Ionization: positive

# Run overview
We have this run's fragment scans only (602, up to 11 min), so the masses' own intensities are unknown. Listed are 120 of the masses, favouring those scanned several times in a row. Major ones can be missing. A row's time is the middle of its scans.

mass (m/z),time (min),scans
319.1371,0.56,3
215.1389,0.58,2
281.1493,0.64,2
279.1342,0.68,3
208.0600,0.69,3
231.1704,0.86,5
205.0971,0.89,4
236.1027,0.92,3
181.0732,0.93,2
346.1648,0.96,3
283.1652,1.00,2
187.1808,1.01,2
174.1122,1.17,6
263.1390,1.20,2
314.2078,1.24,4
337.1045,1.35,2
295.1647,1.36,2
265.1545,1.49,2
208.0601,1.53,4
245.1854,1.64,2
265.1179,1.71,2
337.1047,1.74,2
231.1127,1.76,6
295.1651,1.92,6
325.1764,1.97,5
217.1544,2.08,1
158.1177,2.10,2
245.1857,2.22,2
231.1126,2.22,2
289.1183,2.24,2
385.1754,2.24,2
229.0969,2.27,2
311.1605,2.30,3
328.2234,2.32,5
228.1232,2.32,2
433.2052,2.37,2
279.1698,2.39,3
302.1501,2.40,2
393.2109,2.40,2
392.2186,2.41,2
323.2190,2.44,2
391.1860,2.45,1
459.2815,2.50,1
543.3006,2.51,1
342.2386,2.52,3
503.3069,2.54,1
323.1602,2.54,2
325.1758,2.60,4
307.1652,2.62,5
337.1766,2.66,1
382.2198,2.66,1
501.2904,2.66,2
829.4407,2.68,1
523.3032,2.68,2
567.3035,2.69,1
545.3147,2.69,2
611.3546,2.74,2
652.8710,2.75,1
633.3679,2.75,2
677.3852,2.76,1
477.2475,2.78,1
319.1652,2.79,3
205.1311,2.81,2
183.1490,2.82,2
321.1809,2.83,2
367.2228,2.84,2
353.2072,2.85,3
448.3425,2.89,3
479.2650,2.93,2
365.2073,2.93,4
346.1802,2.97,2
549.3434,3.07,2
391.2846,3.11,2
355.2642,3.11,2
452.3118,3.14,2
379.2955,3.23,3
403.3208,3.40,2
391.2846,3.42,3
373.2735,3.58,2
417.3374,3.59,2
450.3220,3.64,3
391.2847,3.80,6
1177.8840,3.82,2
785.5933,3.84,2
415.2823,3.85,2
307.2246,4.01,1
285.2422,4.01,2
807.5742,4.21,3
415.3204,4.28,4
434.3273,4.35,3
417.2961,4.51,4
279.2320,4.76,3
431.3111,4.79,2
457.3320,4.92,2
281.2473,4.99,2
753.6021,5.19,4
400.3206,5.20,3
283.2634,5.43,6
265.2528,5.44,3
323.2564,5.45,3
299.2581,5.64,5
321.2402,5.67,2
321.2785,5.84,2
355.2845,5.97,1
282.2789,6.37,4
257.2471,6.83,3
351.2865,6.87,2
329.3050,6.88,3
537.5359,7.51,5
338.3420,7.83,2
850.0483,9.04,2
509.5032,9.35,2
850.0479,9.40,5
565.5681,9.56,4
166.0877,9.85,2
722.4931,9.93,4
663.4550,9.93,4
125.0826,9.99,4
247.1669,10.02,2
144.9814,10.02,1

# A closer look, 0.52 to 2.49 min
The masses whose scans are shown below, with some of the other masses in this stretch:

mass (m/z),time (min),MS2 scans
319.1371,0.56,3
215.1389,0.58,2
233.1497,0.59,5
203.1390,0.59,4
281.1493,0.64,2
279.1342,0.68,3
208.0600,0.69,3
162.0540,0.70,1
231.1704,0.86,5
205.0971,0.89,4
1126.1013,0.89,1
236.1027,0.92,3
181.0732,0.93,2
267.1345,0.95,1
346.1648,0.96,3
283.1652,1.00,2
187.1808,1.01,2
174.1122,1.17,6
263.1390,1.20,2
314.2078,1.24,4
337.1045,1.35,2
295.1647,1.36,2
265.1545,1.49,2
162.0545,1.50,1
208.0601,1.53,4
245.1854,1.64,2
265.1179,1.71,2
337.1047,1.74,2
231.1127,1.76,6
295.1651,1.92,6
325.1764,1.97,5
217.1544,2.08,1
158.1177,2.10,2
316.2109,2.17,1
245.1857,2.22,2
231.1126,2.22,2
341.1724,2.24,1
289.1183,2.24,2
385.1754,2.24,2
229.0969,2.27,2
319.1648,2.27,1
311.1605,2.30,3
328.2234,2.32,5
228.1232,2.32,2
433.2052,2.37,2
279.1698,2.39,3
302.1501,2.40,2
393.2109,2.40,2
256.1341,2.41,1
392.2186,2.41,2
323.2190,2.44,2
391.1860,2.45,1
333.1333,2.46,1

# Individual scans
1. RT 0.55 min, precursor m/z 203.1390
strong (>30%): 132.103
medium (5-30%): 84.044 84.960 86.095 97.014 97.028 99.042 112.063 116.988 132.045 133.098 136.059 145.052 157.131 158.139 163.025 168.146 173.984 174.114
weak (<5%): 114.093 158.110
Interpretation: Peaks explained: 132.103 C6H14NO2+, 97.028 C5H5O2+, 84.044 C4H6NO+. Ion C9H19N2O3+, likely [M+H]+ of C9H18N2O3; structure open. Confidence 0.93. Likely class: Carboxylic acids and derivatives.
Ranked candidates for C9H18N2O3 [M+H]+:
Ala-Leu, CC(C)CC(NC(=O)C(C)N)C(=O)O: 0.33
Ala-Ile, CCC(C)C(NC(=O)C(C)N)C(=O)O: 0.16
something else: 0.51

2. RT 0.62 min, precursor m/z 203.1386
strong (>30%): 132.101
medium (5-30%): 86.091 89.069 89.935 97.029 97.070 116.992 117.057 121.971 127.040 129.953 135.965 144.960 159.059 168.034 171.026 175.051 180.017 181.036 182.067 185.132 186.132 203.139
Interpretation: Tentative composition C9H19N2O3+.

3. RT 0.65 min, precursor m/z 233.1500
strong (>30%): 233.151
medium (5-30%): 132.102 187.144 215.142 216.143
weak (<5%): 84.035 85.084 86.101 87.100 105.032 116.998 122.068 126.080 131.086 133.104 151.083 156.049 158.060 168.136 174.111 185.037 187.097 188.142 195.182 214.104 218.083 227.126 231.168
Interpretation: Peaks explained: 187.144 C9H19N2O2+, 187.097 C9H15O4+, 132.102 C6H14NO2+. Ion C10H21N2O4+, likely [M+H]+ of C10H20N2O4; structure open. Confidence 0.98. Likely class: Carboxylic acids and derivatives.
Ranked candidates for C10H20N2O4 [M+H]+:
2-[(3-amino-2-hydroxybutanoyl)amino]-4-methylpentanoic acid, CC(C)CC(NC(=O)C(O)C(C)N)C(=O)O: 0.43
Threonylleucine, CC(C)CC(NC(=O)C(N)C(C)O)C(=O)O: 0.06
Thr-Ile, CCC(C)C(NC(=O)C(N)C(C)O)C(=O)O: 0.03
something else: 0.48

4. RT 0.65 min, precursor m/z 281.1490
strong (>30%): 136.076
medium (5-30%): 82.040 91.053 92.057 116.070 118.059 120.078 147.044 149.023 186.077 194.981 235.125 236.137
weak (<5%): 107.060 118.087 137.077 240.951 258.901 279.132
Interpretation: Ion C14H21N2O4+, likely [M+H]+ of C14H20N2O4; structure open. Confidence 0.91. Likely class: Carboxylic acids and derivatives.
Ranked candidates for C14H20N2O4 [M+H]+:
Tyrosyl-Valine, CC(C)C(NC(=O)C(N)Cc1ccc(O)cc1)C(=O)O: 0.12
CCCC(NC(=O)C(N)Cc1ccc(O)cc1)C(=O)O (in silico): 0.07
something else: 0.81

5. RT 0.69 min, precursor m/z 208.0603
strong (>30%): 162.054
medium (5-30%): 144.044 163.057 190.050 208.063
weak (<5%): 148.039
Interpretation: Fragments: 190.050 C10H8NO3+, 162.054 C9H8NO2+. Ion C10H10NO4+, likely [M+H]+ of C10H9NO4; structure open. Confidence 0.98.
Ranked candidates for C10H9NO4 [M+H]+:
2-(6-hydroxy-2-oxo-1,3-dihydroindol-3-yl)acetic acid, O=C(O)CC1C(=O)Nc2cc(O)ccc21: 0.08
2-(7-hydroxy-2-oxo-1,3-dihydroindol-3-yl)acetic acid, O=C(O)CC1C(=O)Nc2c(O)cccc21: 0.07
2-(5-hydroxy-2-oxo-1,3-dihydroindol-3-yl)acetic acid, O=C(O)CC1C(=O)Nc2ccc(O)cc21 (in silico): 0.05
something else: 0.80

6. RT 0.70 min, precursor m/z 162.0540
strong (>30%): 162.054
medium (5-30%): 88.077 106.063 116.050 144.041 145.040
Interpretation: Tentative composition C9H8NO2+. May be an in-source fragment.

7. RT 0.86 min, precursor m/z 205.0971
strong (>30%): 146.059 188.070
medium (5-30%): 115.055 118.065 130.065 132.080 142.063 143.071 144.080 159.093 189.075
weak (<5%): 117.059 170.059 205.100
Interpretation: Fragments: 188.070 C11H10NO2+, 146.059 C9H8NO+, 144.080 C10H10N+, 118.065 C8H8N+. Tryptophan, C11H12N2O2, [M+H]+, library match (level 2). SMILES NC(Cc1c[nH]c2ccccc12)C(=O)O Ambiguous: O=C(O)CNCc1c[nH]c2ccccc12 fits too. Class: Organoheterocyclic compounds / Indoles and derivatives.

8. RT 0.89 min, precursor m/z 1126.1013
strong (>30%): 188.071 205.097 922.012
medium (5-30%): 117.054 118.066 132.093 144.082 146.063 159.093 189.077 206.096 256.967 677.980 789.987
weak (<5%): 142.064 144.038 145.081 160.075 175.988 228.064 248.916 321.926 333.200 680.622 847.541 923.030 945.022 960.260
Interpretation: By mass alone: 144.082 C10H10N+, 118.066 C8H8N+, 117.054 C5H9O3+. No formula scored well. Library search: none.

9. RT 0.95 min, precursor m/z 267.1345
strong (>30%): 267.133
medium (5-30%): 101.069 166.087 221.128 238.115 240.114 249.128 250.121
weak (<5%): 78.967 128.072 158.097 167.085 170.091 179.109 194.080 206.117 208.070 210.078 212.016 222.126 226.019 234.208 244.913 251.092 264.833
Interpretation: Mass differences fit CH2O2 to 221.128. Tentative composition C13H19N2O4+. The call may need more than this one scan.

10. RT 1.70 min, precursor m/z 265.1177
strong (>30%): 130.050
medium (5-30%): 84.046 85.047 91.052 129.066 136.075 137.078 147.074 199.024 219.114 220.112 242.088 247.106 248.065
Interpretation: Likely Phenylacetylglutamine, NC(=O)CCC(NC(=O)Cc1ccccc1)C(=O)O (C13H16N2O4, [M+H]+). Confidence 0.72. Likely class: Carboxylic acids and derivatives. A better scan would help confirm this.
Ranked candidates for C13H16N2O4 [M+H]+:
Phenylacetylglutamine, NC(=O)CCC(NC(=O)Cc1ccccc1)C(=O)O: 0.72
something else: 0.28

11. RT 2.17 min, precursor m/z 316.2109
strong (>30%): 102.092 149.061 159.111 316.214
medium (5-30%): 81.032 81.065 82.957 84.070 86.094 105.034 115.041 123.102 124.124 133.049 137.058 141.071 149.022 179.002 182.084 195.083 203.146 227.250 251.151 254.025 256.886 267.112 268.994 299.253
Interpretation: Composition C16H30NO5+; not identified further. A better scan would help confirm this.

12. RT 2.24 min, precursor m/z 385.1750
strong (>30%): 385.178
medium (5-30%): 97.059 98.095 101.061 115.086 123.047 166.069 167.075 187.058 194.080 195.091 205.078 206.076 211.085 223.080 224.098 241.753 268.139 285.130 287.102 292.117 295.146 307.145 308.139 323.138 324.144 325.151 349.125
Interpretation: Assigned product ions: 323.138 C19H19N2O3+, 307.145 C19H19N2O2+, 295.146 C18H19N2O2+, 292.117 C15H18NO5+, 211.085 C13H11N2O+, 195.091 C13H11N2+. Tentative composition C21H25N2O5+.

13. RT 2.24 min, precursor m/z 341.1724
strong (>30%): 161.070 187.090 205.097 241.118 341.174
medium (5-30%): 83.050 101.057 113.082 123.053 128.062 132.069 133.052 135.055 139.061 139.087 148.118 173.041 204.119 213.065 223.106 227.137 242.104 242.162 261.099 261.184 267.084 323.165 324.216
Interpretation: By mass alone: 83.050 C5H7O+. No formula scored well. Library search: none.

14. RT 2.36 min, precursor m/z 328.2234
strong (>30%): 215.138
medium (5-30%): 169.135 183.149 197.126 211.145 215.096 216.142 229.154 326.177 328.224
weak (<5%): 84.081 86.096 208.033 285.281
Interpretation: Assigned ions: 215.138 C10H19N2O3+, 183.149 C10H19N2O+. Ion C16H30N3O4+, likely [M+H]+ of C16H29N3O4; structure open. Confidence 0.95.
Ranked candidates for C16H29N3O4 [M+H]+:
Ile-Pro-Val, CCC(C)C(N)C(=O)N1CCCC1C(=O)NC(C(=O)O)C(C)C: 0.28
Leu-Pro-Val, CC(C)CC(N)C(=O)N1CCCC1C(=O)NC(C(=O)O)C(C)C: 0.14
Diprotin B, CC(C)CC(NC(=O)C1CCCN1C(=O)C(N)C(C)C)C(=O)O: 0.08
CCC(C)C(NC(=O)C1CCCN1C(=O)C(N)C(C)C)C(=O)O: 0.06
something else: 0.44

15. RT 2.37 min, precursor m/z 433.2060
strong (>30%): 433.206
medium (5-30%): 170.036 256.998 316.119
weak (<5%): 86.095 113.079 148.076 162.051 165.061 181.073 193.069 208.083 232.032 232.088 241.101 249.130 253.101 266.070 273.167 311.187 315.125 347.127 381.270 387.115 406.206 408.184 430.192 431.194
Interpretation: By mass alone: 86.095 C5H12N+. Often a marker: 86.095 (leucine or isoleucine immonium); isomers are possible. No formula scored well. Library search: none.

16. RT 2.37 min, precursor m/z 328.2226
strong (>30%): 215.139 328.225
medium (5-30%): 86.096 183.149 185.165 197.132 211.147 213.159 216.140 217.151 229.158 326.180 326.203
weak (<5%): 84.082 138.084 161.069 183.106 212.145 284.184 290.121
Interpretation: Assigned ions: 215.139 C10H19N2O3+, 185.165 C10H21N2O+. Tentatively Ile-Pro-Val, CCC(C)C(N)C(=O)N1CCCC1C(=O)NC(C(=O)O)C(C)C or a related isomer (C16H29N3O4, [M+H]+). Confidence 0.51.
Ranked candidates for C16H29N3O4 [M+H]+:
Ile-Pro-Val, CCC(C)C(N)C(=O)N1CCCC1C(=O)NC(C(=O)O)C(C)C: 0.14
Leu-Pro-Val, CC(C)CC(N)C(=O)N1CCCC1C(=O)NC(C(=O)O)C(C)C: 0.06
Leu-Val-Pro, CC(C)CC(N)C(=O)NC(C(=O)N1CCCC1C(=O)O)C(C)C: 0.03
something else: 0.77

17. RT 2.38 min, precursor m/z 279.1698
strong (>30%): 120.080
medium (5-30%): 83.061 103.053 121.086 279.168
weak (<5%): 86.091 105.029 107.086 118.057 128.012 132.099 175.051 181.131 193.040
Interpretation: Assigned ions: 121.086 C5H13O3+, 120.080 C8H10N+, 103.053 C8H7+. Tentatively 2-[[(2S)-2-amino-3-phenylpropanoyl]amino]hexanoic acid, CCCCC(NC(=O)C(N)Cc1ccccc1)C(=O)O or a related isomer (C15H22N2O3, [M+H]+). Confidence 0.52. Likely class: Carboxylic acids and derivatives.

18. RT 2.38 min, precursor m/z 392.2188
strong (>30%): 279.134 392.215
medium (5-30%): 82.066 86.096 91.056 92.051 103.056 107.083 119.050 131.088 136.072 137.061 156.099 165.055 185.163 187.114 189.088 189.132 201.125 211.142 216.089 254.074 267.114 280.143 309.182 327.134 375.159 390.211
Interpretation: Ion C20H30N3O5+, likely [M+H]+ of C20H29N3O5; structure open. A better scan would help confirm this. Confidence 0.82.
Ranked candidates for C20H29N3O5 [M+H]+:
Tyr-Pro-Ile, CCC(C)C(NC(=O)C1CCCN1C(=O)C(N)Cc1ccc(O)cc1)C(=O)O: 0.25
Tyr-Pro-Leu, CC(C)CC(NC(=O)C1CCCN1C(=O)C(N)Cc1ccc(O)cc1)C(=O)O: 0.20
something else: 0.55

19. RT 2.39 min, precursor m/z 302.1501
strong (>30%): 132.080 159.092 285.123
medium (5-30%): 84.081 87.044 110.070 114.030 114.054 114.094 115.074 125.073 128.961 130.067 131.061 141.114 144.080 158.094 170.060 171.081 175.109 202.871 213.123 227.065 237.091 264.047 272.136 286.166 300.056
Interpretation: Mass differences fit NH3 to 285.123. Fragment formulas: 285.123 C16H17N2O3+, 159.092 C10H11N2+, 132.080 C9H10N+. Likely trp-pro, NC(Cc1c[nH]c2ccccc12)C(=O)N1CCCC1C(=O)O or a close isomer (C16H19N3O3, [M+H]+). Confidence 0.87. Likely class: Carboxylic acids and derivatives.

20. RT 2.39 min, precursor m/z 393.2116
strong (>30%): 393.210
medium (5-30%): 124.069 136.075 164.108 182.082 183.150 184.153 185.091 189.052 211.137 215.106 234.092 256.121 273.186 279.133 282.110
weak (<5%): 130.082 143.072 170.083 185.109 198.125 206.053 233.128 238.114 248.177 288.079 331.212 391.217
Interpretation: By mass alone: 164.108 C10H14NO+. No formula scored well. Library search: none.

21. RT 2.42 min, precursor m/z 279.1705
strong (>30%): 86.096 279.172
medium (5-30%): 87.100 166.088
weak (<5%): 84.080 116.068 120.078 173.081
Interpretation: Ion C15H23N2O3+, likely [M+H]+ of C15H22N2O3; structure open. Confidence 0.83. Likely class: Carboxylic acids and derivatives. A better scan would help confirm this.

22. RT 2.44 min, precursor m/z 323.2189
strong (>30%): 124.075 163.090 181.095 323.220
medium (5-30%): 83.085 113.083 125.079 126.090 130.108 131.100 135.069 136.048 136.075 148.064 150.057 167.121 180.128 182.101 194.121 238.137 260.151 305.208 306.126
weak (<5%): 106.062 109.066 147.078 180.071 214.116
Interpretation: Mass differences fit H2O to 305.208. By mass alone: 83.085 C6H11+. No formula scored well. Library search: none.

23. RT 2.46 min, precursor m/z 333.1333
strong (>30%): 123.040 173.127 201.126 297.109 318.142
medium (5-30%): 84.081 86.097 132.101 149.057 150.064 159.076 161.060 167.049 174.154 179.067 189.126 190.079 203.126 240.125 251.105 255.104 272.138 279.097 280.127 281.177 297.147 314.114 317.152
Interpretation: By mass alone: 86.097 C5H12N+, 84.081 C5H10N+. Often a marker: 86.097 (leucine or isoleucine immonium), 84.081 (lysine or pipecolate immonium); isomers are possible. No formula scored well. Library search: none.

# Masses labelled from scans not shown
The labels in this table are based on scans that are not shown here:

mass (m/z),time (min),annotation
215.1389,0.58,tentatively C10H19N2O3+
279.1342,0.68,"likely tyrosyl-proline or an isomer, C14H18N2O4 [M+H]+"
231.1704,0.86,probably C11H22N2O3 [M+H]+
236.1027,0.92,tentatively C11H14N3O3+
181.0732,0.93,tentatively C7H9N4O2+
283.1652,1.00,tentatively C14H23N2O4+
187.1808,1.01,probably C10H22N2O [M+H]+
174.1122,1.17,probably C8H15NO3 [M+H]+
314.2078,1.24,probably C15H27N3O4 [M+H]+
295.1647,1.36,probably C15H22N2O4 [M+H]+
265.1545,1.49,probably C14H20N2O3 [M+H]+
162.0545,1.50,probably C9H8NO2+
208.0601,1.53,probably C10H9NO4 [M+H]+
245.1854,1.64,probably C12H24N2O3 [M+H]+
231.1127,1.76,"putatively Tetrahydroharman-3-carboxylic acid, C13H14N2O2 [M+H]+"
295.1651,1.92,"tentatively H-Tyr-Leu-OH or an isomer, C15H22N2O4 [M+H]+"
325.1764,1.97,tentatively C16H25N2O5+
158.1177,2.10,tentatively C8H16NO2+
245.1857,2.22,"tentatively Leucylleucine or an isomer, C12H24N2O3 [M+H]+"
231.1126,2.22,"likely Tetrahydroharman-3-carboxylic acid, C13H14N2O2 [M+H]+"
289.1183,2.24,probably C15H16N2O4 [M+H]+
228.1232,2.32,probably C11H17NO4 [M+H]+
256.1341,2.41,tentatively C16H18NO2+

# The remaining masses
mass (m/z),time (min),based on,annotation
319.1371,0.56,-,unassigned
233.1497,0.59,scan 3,probably C10H20N2O4 [M+H]+
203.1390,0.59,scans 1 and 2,probably C9H18N2O3 [M+H]+
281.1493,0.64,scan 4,probably C14H20N2O4 [M+H]+
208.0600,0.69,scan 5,probably C10H9NO4 [M+H]+
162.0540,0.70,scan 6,tentatively C9H8NO2+
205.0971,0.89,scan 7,"putatively Tryptophan or an isomer, C11H12N2O2 [M+H]+"
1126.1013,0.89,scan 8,unassigned
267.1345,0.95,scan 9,tentatively C13H19N2O4+
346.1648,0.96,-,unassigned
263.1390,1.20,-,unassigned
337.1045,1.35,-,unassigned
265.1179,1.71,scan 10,"likely Phenylacetylglutamine, C13H16N2O4 [M+H]+"
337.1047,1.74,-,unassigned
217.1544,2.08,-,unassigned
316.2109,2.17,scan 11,probably C16H30NO5+
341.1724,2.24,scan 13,unassigned
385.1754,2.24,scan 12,tentatively C21H25N2O5+
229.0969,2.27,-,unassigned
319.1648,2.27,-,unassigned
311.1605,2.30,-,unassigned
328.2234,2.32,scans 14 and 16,"tentatively Ile-Pro-Val or an isomer, C16H29N3O4 [M+H]+"
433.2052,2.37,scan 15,unassigned
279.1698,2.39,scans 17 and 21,"tentatively 2-[[(2S)-2-amino-3-phenylpropanoyl]amino]hexanoic acid or an isomer, C15H22N2O3 [M+H]+"
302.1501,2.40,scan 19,"likely trp-pro or an isomer, C16H19N3O3 [M+H]+"
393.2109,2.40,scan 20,unassigned
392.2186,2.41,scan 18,probably C20H29N3O5 [M+H]+
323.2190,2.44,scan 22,unassigned
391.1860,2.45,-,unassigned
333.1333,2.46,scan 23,unassigned